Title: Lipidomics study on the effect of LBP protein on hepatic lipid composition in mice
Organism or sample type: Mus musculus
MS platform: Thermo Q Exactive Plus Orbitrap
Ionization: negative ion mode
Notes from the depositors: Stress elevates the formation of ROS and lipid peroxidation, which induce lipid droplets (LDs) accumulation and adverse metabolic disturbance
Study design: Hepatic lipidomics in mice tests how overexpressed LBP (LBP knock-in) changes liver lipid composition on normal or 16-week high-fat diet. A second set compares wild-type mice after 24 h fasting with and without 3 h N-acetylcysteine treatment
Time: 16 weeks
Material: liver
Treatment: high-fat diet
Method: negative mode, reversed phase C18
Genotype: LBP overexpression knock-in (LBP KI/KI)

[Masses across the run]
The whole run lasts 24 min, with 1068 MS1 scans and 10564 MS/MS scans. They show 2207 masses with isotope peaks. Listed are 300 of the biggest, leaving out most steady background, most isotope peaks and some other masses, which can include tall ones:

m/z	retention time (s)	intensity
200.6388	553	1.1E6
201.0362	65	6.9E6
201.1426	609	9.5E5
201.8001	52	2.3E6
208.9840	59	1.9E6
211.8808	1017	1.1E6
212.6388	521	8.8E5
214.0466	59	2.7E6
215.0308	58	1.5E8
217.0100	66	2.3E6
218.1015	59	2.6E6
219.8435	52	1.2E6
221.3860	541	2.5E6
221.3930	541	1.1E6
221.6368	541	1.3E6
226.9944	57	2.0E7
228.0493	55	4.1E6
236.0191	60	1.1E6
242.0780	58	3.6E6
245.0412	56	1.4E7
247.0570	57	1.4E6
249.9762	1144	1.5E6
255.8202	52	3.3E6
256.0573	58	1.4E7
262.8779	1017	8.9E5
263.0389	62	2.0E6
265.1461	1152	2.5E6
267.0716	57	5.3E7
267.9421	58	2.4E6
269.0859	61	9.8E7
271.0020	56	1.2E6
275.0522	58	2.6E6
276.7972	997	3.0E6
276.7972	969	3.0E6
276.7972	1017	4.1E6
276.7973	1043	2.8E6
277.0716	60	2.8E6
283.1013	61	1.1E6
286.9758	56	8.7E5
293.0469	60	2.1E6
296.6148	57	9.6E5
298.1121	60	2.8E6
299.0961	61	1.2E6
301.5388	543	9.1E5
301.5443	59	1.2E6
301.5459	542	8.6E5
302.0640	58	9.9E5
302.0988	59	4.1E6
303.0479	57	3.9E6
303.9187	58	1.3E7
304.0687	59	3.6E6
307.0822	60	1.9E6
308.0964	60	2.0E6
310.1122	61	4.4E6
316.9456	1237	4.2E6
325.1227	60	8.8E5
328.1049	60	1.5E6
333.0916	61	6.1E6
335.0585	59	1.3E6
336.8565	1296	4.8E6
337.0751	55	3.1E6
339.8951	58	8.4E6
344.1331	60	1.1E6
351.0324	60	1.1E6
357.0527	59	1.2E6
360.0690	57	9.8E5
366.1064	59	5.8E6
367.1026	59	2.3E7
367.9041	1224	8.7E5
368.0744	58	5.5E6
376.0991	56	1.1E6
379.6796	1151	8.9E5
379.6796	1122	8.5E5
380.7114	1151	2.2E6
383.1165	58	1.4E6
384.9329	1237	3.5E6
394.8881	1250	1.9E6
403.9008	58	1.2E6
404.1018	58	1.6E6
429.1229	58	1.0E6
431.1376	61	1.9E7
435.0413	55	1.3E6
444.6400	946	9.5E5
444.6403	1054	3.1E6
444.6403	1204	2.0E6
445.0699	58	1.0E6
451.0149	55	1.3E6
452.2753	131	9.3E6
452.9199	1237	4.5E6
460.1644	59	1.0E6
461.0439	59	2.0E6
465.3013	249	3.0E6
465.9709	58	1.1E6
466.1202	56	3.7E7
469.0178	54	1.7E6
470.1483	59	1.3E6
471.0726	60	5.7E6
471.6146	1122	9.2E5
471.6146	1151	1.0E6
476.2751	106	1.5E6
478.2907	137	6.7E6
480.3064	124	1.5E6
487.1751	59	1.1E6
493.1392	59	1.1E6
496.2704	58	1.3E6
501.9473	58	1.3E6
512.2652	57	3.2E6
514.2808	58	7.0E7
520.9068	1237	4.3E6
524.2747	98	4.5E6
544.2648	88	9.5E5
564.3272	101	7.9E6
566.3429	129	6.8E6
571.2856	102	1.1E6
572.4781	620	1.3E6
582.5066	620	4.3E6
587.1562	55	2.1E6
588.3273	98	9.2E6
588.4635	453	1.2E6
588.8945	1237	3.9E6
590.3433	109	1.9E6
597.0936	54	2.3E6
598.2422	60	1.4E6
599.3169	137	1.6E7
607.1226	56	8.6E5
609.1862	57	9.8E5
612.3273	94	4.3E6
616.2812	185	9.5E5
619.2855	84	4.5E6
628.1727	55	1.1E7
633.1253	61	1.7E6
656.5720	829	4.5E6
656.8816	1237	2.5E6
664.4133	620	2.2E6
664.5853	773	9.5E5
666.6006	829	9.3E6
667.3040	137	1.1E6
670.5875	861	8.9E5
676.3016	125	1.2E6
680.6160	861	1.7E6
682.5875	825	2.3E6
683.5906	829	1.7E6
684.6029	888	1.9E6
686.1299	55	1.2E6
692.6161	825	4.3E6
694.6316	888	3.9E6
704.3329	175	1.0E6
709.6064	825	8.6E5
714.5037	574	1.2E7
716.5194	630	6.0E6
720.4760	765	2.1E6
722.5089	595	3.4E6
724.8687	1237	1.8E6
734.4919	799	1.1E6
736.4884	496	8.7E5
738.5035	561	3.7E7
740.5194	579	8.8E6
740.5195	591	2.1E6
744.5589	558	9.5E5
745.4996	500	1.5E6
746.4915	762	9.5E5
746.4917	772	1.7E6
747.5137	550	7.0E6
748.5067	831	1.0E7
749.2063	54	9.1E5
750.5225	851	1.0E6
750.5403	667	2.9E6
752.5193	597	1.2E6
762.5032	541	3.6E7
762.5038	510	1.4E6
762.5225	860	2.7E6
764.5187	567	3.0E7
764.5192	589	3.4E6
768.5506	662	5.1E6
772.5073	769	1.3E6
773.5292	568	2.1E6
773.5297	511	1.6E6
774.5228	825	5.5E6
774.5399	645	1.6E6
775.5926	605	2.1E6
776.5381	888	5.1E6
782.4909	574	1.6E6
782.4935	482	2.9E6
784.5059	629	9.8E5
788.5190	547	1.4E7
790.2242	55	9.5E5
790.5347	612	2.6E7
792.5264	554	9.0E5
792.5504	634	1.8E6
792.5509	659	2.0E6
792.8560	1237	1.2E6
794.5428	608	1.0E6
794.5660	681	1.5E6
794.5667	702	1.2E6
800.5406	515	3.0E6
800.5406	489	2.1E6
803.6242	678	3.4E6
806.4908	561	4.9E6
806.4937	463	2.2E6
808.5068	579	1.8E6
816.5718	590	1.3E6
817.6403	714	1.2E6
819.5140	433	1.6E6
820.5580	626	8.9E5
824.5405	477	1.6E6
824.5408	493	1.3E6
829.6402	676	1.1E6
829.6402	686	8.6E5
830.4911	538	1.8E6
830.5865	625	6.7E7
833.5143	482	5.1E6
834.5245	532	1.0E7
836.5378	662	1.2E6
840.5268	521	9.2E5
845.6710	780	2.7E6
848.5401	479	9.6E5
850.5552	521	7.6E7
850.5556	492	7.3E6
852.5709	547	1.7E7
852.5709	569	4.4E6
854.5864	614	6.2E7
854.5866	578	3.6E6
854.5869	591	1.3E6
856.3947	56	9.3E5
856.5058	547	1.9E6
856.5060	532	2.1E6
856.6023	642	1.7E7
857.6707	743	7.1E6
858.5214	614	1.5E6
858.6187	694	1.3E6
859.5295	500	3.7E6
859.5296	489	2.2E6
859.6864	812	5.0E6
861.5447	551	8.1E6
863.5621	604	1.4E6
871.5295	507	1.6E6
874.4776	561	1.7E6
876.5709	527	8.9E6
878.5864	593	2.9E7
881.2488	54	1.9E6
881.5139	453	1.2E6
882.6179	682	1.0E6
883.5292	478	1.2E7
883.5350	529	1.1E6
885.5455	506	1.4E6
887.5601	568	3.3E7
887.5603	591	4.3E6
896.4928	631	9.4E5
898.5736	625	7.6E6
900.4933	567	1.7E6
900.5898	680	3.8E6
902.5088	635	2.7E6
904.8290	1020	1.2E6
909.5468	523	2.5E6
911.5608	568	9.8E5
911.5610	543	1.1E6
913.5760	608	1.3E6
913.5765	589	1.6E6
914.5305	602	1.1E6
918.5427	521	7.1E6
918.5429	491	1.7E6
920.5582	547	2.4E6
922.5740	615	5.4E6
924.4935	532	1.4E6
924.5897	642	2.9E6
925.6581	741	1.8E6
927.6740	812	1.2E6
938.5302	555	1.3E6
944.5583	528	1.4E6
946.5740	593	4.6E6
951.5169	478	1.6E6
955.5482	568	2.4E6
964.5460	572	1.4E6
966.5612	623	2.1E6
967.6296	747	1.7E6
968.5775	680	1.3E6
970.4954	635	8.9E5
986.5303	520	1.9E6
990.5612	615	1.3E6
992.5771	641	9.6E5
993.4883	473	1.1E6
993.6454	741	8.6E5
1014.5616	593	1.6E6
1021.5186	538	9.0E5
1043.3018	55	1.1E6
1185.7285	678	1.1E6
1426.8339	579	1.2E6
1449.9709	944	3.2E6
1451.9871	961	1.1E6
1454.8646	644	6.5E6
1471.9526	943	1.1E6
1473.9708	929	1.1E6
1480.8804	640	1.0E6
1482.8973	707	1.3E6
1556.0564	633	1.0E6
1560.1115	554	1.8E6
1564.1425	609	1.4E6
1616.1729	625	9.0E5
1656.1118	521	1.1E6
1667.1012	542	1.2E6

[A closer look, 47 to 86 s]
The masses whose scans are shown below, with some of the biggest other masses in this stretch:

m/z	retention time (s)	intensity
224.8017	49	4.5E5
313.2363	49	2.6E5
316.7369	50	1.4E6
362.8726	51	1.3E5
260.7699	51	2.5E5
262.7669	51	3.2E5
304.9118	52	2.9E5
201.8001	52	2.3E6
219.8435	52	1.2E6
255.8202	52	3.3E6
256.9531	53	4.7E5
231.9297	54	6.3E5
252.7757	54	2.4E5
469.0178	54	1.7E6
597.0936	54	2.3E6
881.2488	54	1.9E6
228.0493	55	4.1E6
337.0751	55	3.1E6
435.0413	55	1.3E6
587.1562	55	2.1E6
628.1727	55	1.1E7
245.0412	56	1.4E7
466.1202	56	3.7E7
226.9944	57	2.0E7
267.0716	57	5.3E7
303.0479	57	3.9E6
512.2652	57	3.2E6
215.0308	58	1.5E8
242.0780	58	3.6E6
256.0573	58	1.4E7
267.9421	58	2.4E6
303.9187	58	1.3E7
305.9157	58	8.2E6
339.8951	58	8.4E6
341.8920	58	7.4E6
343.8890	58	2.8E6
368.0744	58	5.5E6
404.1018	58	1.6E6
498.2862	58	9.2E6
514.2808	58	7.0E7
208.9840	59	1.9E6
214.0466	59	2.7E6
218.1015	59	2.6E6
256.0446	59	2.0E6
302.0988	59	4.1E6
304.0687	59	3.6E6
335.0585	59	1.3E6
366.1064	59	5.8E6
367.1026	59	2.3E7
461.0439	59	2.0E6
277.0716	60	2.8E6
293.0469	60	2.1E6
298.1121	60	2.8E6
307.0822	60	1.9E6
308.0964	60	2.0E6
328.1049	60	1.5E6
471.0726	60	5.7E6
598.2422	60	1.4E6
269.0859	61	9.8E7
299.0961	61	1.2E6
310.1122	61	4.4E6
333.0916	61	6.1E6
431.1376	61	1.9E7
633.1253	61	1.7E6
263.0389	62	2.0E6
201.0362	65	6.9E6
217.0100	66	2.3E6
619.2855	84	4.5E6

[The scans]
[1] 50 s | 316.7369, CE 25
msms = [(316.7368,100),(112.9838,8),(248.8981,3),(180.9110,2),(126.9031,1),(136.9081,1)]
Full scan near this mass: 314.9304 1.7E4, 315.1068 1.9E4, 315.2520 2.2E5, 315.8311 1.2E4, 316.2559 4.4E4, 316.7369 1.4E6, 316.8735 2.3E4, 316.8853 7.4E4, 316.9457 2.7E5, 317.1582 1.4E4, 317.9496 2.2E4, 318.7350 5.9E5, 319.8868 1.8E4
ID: Likely inorganic or metal-containing ion. Confidence 0.80.

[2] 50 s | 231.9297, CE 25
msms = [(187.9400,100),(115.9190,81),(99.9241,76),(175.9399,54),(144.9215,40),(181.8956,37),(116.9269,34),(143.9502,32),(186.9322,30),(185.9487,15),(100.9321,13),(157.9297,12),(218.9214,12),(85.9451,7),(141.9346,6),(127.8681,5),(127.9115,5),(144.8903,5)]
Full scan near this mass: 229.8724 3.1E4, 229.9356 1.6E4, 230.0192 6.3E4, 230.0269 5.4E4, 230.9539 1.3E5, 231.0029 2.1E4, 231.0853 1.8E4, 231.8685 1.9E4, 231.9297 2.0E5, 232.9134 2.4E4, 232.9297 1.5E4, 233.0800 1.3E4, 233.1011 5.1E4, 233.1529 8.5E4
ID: Likely inorganic or metal-containing ion. Confidence 0.80.

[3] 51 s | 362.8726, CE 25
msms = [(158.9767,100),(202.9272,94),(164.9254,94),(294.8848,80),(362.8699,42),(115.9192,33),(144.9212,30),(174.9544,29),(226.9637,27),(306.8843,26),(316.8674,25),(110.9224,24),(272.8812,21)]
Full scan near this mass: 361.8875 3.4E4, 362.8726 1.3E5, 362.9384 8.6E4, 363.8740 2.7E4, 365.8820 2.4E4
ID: Likely inorganic or metal-containing ion. Confidence 0.80.

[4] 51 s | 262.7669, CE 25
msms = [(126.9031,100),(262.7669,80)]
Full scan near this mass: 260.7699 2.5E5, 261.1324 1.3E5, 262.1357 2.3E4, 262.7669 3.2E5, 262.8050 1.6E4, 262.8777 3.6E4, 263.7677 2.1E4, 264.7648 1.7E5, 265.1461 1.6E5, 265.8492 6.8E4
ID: Likely inorganic or metal-containing ion. This scan alone may not settle the call. Confidence 0.78.

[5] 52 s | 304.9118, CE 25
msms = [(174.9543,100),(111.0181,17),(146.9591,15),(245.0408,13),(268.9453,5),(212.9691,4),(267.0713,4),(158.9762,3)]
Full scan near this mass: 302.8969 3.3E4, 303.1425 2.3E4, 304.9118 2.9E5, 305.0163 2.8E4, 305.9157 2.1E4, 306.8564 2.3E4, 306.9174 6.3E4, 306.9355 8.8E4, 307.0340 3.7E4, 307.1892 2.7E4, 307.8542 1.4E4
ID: Likely inorganic or metal-containing ion. Confidence 0.80.

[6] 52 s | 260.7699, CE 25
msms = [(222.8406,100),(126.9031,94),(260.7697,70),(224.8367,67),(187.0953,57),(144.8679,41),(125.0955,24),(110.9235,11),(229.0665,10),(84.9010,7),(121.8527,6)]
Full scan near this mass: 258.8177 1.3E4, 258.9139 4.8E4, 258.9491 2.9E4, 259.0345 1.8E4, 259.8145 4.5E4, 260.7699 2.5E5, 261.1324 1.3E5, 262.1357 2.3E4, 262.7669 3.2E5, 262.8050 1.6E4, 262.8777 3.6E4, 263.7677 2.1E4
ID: Likely inorganic or metal-containing ion. Confidence 0.80.

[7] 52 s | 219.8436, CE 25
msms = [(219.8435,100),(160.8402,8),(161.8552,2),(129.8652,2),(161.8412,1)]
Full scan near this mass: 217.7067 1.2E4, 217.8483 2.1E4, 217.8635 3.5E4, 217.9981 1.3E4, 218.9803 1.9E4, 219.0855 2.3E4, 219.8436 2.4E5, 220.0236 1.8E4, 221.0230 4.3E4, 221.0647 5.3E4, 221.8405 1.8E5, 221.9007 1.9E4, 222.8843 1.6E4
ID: Likely inorganic or metal-containing ion. This scan alone may not settle the call. Confidence 0.78.

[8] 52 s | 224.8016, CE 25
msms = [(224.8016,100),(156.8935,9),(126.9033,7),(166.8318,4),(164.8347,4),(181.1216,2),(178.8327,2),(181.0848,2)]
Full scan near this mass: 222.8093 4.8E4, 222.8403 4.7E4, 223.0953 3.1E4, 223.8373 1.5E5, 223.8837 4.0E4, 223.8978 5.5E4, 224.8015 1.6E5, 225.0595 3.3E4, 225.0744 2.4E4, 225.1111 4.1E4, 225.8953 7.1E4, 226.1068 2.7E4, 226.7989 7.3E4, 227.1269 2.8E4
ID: Likely inorganic or metal-containing ion. Confidence 0.80.

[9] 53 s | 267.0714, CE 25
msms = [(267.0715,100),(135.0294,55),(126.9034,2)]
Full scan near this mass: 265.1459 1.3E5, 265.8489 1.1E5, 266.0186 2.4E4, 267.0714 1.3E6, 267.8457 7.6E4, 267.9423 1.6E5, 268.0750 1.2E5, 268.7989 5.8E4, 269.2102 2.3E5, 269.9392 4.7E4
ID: Composition C10H11N4O5-; not identified further. Confidence 1.00.

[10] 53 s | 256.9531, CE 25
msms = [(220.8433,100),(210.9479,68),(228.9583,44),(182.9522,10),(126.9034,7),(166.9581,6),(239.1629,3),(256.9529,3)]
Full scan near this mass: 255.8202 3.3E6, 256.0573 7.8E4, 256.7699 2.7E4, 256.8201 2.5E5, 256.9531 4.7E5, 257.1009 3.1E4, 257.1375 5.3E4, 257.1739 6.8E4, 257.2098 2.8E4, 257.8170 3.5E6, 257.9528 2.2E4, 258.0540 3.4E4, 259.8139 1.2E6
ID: Likely inorganic or metal-containing ion. Confidence 0.80.

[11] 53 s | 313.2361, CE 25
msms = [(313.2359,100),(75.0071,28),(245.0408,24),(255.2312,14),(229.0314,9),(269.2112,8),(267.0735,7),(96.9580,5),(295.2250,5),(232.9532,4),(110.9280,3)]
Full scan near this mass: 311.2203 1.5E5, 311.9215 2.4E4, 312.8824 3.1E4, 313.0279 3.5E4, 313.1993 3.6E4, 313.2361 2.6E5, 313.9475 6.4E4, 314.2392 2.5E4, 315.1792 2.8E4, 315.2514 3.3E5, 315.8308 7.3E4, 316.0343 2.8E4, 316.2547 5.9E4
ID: Losses from the precursor: H2O to 295.2250. Ion formula probably C18H33O4-. This scan alone may not settle the call.

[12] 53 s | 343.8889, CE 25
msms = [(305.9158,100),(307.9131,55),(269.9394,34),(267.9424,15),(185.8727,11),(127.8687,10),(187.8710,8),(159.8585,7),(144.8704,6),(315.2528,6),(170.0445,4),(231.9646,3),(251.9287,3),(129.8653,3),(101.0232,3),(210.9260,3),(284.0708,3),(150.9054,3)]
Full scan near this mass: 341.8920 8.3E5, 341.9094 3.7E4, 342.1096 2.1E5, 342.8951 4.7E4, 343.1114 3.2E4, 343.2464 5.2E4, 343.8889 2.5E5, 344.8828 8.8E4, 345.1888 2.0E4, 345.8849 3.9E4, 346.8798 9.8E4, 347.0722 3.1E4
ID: Likely inorganic or metal-containing ion. Confidence 0.80.

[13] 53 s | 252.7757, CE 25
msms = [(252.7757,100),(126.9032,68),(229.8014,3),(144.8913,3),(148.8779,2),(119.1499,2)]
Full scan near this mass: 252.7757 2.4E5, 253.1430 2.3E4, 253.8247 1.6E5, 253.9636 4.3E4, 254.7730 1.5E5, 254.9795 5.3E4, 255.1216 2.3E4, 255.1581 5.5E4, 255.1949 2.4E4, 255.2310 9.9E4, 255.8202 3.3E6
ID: Likely inorganic or metal-containing ion. Confidence 0.65.

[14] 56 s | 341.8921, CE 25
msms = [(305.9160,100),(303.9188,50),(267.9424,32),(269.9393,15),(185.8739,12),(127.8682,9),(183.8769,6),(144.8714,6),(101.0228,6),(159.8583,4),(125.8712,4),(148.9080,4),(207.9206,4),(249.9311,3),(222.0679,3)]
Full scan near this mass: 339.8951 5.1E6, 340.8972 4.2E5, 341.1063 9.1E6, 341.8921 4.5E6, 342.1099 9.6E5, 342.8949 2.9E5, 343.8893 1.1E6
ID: Likely inorganic or metal-containing ion. Confidence 0.80.

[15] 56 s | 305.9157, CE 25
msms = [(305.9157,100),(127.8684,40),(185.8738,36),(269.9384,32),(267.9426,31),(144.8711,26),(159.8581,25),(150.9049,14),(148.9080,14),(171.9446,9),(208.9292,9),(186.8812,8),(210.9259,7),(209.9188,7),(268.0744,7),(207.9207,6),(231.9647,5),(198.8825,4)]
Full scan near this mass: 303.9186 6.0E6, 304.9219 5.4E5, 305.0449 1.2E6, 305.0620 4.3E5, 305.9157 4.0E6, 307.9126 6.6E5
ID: Likely inorganic or metal-containing ion. Confidence 0.80.

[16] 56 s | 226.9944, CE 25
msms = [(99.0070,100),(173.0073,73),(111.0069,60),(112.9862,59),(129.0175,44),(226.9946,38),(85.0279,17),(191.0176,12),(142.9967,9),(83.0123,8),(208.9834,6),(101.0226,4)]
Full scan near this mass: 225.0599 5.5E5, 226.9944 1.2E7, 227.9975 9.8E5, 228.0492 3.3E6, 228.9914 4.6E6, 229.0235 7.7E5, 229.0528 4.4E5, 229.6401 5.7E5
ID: Losses from the precursor: HCl to 191.0176, H3PO4 to 129.0175.

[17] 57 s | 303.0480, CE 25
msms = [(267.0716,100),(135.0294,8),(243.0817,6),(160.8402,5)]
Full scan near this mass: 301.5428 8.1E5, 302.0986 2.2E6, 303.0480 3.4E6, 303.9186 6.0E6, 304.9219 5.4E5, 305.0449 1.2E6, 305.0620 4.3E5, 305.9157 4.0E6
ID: Comes out with scan 9, and the two masses fit one molecule, C10H12N4O5, as [M-H]- there and [M+Cl]- here. Losses from the precursor: HCl to 267.0716. Likely Inosine, O=c1nc[nH]c2c1ncn2C1OC(CO)C(O)C1O (C10H12N4O5, [M+Cl]-). Confidence 0.74.
Ranked candidates for C10H12N4O5 [M+Cl]-: Inosine, O=c1nc[nH]c2c1ncn2C1OC(CO)C(O)C1O: 0.74; Allopurinol riboside, OCC1OC(n2ncc3c(O)ncnc32)C(O)C1O: 0.12; none of these: 0.14

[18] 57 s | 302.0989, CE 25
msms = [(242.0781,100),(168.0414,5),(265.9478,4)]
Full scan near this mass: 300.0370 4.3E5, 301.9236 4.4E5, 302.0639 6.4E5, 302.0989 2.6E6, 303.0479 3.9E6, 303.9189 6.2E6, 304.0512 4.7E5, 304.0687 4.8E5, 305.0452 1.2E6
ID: Losses from the precursor: C2H4O2 to 242.0781. Likely Glycero-3-phosphocholine, C[N+](C)(C)CCOP(=O)([O-])OCC(O)CO (C8H20NO6P, [M+HCOO]-). Confidence 0.73.
Ranked candidates for C8H20NO6P [M+HCOO]-: Glycero-3-phosphocholine, C[N+](C)(C)CCOP(=O)([O-])OCC(O)CO: 0.73; none of these: 0.27

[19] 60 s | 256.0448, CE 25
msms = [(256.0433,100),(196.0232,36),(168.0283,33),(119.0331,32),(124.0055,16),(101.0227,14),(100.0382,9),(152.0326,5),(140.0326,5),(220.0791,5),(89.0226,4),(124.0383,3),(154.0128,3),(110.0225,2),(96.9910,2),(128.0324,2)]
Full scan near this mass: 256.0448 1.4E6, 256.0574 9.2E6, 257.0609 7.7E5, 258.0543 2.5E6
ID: Losses from the precursor: C2H4O2 to 196.0232. The spectrum may be mixed.

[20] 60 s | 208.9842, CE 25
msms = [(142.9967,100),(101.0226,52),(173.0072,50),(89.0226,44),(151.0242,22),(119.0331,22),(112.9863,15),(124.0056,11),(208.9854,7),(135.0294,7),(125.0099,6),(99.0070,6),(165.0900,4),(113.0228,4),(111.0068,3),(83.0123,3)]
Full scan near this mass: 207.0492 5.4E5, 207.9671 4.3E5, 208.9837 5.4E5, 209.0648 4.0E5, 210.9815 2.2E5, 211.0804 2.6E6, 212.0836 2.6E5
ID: Losses from the precursor: HCl to 173.0072. Ion formula probably C6H6ClO6-. Confidence 0.89.
Ranked candidates for C6H6O6 [M+Cl]-: Dehydroascorbic acid, O=C1OC(C(O)CO)C(=O)C1=O: 0.21; none of these: 0.79

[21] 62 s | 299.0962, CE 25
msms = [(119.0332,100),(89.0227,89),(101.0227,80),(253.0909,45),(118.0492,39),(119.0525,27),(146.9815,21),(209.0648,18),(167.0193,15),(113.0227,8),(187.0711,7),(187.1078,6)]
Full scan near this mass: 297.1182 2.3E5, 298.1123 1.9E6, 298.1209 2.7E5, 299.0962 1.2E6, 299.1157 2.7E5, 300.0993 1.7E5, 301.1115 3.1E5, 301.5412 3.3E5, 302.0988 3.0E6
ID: Losses from the precursor: CH2O2 to 253.0909, C6H12O6 to 119.0332. Composition C10H19O10-; not identified further. This scan alone may not settle the call. Confidence 0.98.

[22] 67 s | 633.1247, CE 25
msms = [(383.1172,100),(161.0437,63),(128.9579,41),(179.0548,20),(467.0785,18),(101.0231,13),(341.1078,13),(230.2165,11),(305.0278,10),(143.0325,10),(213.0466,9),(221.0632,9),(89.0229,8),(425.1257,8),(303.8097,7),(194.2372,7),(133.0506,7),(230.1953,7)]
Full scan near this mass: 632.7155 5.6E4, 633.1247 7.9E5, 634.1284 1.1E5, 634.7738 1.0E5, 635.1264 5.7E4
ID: Unknown.

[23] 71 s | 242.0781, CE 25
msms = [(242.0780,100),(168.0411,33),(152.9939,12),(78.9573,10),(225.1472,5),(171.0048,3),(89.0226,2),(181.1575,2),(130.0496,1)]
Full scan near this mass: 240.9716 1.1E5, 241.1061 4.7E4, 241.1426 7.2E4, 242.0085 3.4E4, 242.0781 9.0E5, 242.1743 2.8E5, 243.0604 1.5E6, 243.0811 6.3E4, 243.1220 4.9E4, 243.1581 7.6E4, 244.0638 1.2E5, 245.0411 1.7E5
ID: This mass peaks at the same time as that of scan 18, whose fragments include this mass, so it may be a piece formed before the scan. Without that clue: Composition C7H17NO6P-; not identified further. Confidence 1.00.

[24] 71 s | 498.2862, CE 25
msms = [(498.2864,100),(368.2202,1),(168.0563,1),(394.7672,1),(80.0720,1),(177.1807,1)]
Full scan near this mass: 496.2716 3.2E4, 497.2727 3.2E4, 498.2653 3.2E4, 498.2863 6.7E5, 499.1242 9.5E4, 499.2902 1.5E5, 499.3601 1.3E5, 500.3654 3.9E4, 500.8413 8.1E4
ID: Ion formula probably C26H44NO6S-.

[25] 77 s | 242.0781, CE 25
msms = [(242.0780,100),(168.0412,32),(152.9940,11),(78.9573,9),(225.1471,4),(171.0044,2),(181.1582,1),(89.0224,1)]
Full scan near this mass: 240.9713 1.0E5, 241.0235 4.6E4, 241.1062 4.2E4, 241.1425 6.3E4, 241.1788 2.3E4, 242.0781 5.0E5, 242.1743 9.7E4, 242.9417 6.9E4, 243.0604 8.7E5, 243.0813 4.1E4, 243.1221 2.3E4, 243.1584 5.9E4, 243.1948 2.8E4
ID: This mass peaks at the same time as that of scan 18, which has this ion among its fragments, so it may be a piece broken off in the ion source. From this scan alone: Composition C7H17NO6P-; not identified further. Confidence 1.00.

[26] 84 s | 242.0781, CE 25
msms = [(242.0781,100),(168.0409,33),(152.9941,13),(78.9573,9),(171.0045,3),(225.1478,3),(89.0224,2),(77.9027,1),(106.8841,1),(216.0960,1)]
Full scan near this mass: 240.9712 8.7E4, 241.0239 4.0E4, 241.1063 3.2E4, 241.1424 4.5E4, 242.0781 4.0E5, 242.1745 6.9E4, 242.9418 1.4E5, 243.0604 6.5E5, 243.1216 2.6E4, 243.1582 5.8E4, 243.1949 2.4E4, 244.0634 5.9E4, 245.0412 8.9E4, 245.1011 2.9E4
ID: This mass peaks at the same time as that of scan 18, whose fragments include this mass, so it may be a piece formed before the scan. From this scan alone: Composition C7H17NO6P-; not identified further. Confidence 1.00.

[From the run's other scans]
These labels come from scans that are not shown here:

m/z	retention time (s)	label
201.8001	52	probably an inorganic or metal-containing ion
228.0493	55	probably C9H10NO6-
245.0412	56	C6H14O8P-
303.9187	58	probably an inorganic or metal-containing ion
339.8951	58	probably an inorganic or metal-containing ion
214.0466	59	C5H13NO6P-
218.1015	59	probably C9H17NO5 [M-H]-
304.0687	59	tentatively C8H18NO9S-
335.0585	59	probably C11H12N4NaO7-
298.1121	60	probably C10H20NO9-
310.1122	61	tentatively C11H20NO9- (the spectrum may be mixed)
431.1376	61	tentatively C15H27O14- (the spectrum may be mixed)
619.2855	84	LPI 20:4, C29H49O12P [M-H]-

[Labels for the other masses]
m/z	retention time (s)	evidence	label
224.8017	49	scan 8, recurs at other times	probably an inorganic or metal-containing ion (perhaps background, or a peak's tail)
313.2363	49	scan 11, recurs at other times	tentatively C18H33O4- (perhaps background, or a peak's tail)
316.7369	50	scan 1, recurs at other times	probably an inorganic or metal-containing ion (perhaps background, or a peak's tail)
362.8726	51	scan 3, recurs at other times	probably an inorganic or metal-containing ion (perhaps background, or a peak's tail)
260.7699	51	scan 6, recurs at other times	probably an inorganic or metal-containing ion (perhaps background, or a peak's tail)
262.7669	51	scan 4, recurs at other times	probably an inorganic or metal-containing ion (perhaps background, or a peak's tail)
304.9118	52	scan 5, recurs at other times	probably an inorganic or metal-containing ion (perhaps background, or a peak's tail)
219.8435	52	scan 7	probably an inorganic or metal-containing ion
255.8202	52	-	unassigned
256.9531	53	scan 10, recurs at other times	probably an inorganic or metal-containing ion (perhaps background, or a peak's tail)
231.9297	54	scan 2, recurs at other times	probably an inorganic or metal-containing ion (perhaps background, or a peak's tail)
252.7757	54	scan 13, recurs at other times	probably an inorganic or metal-containing ion (perhaps background, or a peak's tail)
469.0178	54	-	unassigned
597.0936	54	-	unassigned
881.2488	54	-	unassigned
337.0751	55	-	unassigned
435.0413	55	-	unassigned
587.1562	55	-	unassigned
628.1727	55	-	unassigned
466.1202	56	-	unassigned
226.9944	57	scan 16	unassigned
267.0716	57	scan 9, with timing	probably [M-H]- of the molecule that gives 303.0479 (likely Inosine)
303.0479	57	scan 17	likely Inosine, C10H12N4O5 [M+Cl]-
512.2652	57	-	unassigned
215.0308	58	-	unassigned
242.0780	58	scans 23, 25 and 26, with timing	C7H17NO6P-, probably an in-source fragment of the molecule that gives 302.0988 (likely Glycero-3-phosphocholine)
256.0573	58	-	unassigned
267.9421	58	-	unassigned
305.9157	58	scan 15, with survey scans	probably an isotope peak of 303.9187
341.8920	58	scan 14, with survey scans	probably an isotope peak of 339.8951
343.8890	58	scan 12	probably an inorganic or metal-containing ion
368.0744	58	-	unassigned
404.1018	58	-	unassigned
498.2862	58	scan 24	tentatively C26H44NO6S-
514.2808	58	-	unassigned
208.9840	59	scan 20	tentatively C6H6ClO6-
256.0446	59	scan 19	unassigned
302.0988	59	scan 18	likely Glycero-3-phosphocholine, C8H20NO6P [M+HCOO]-
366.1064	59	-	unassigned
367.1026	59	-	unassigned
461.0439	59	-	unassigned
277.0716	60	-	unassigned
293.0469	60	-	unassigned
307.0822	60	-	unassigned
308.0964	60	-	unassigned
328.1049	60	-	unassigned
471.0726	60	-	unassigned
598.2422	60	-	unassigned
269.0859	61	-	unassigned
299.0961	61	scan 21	probably C10H19O10-
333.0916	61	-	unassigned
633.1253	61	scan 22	unassigned
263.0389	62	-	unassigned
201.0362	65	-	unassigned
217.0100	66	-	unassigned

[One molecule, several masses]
- At 57 s, 2 masses probably come from one molecule, likely Inosine (C10H12N4O5): 303.0479 [M+Cl]- and 267.0716 [M-H]-.
- At 59 s, 2 masses probably come from one molecule, likely Glycero-3-phosphocholine (C8H20NO6P): 302.0988 [M+HCOO]- and 242.0780 fragment.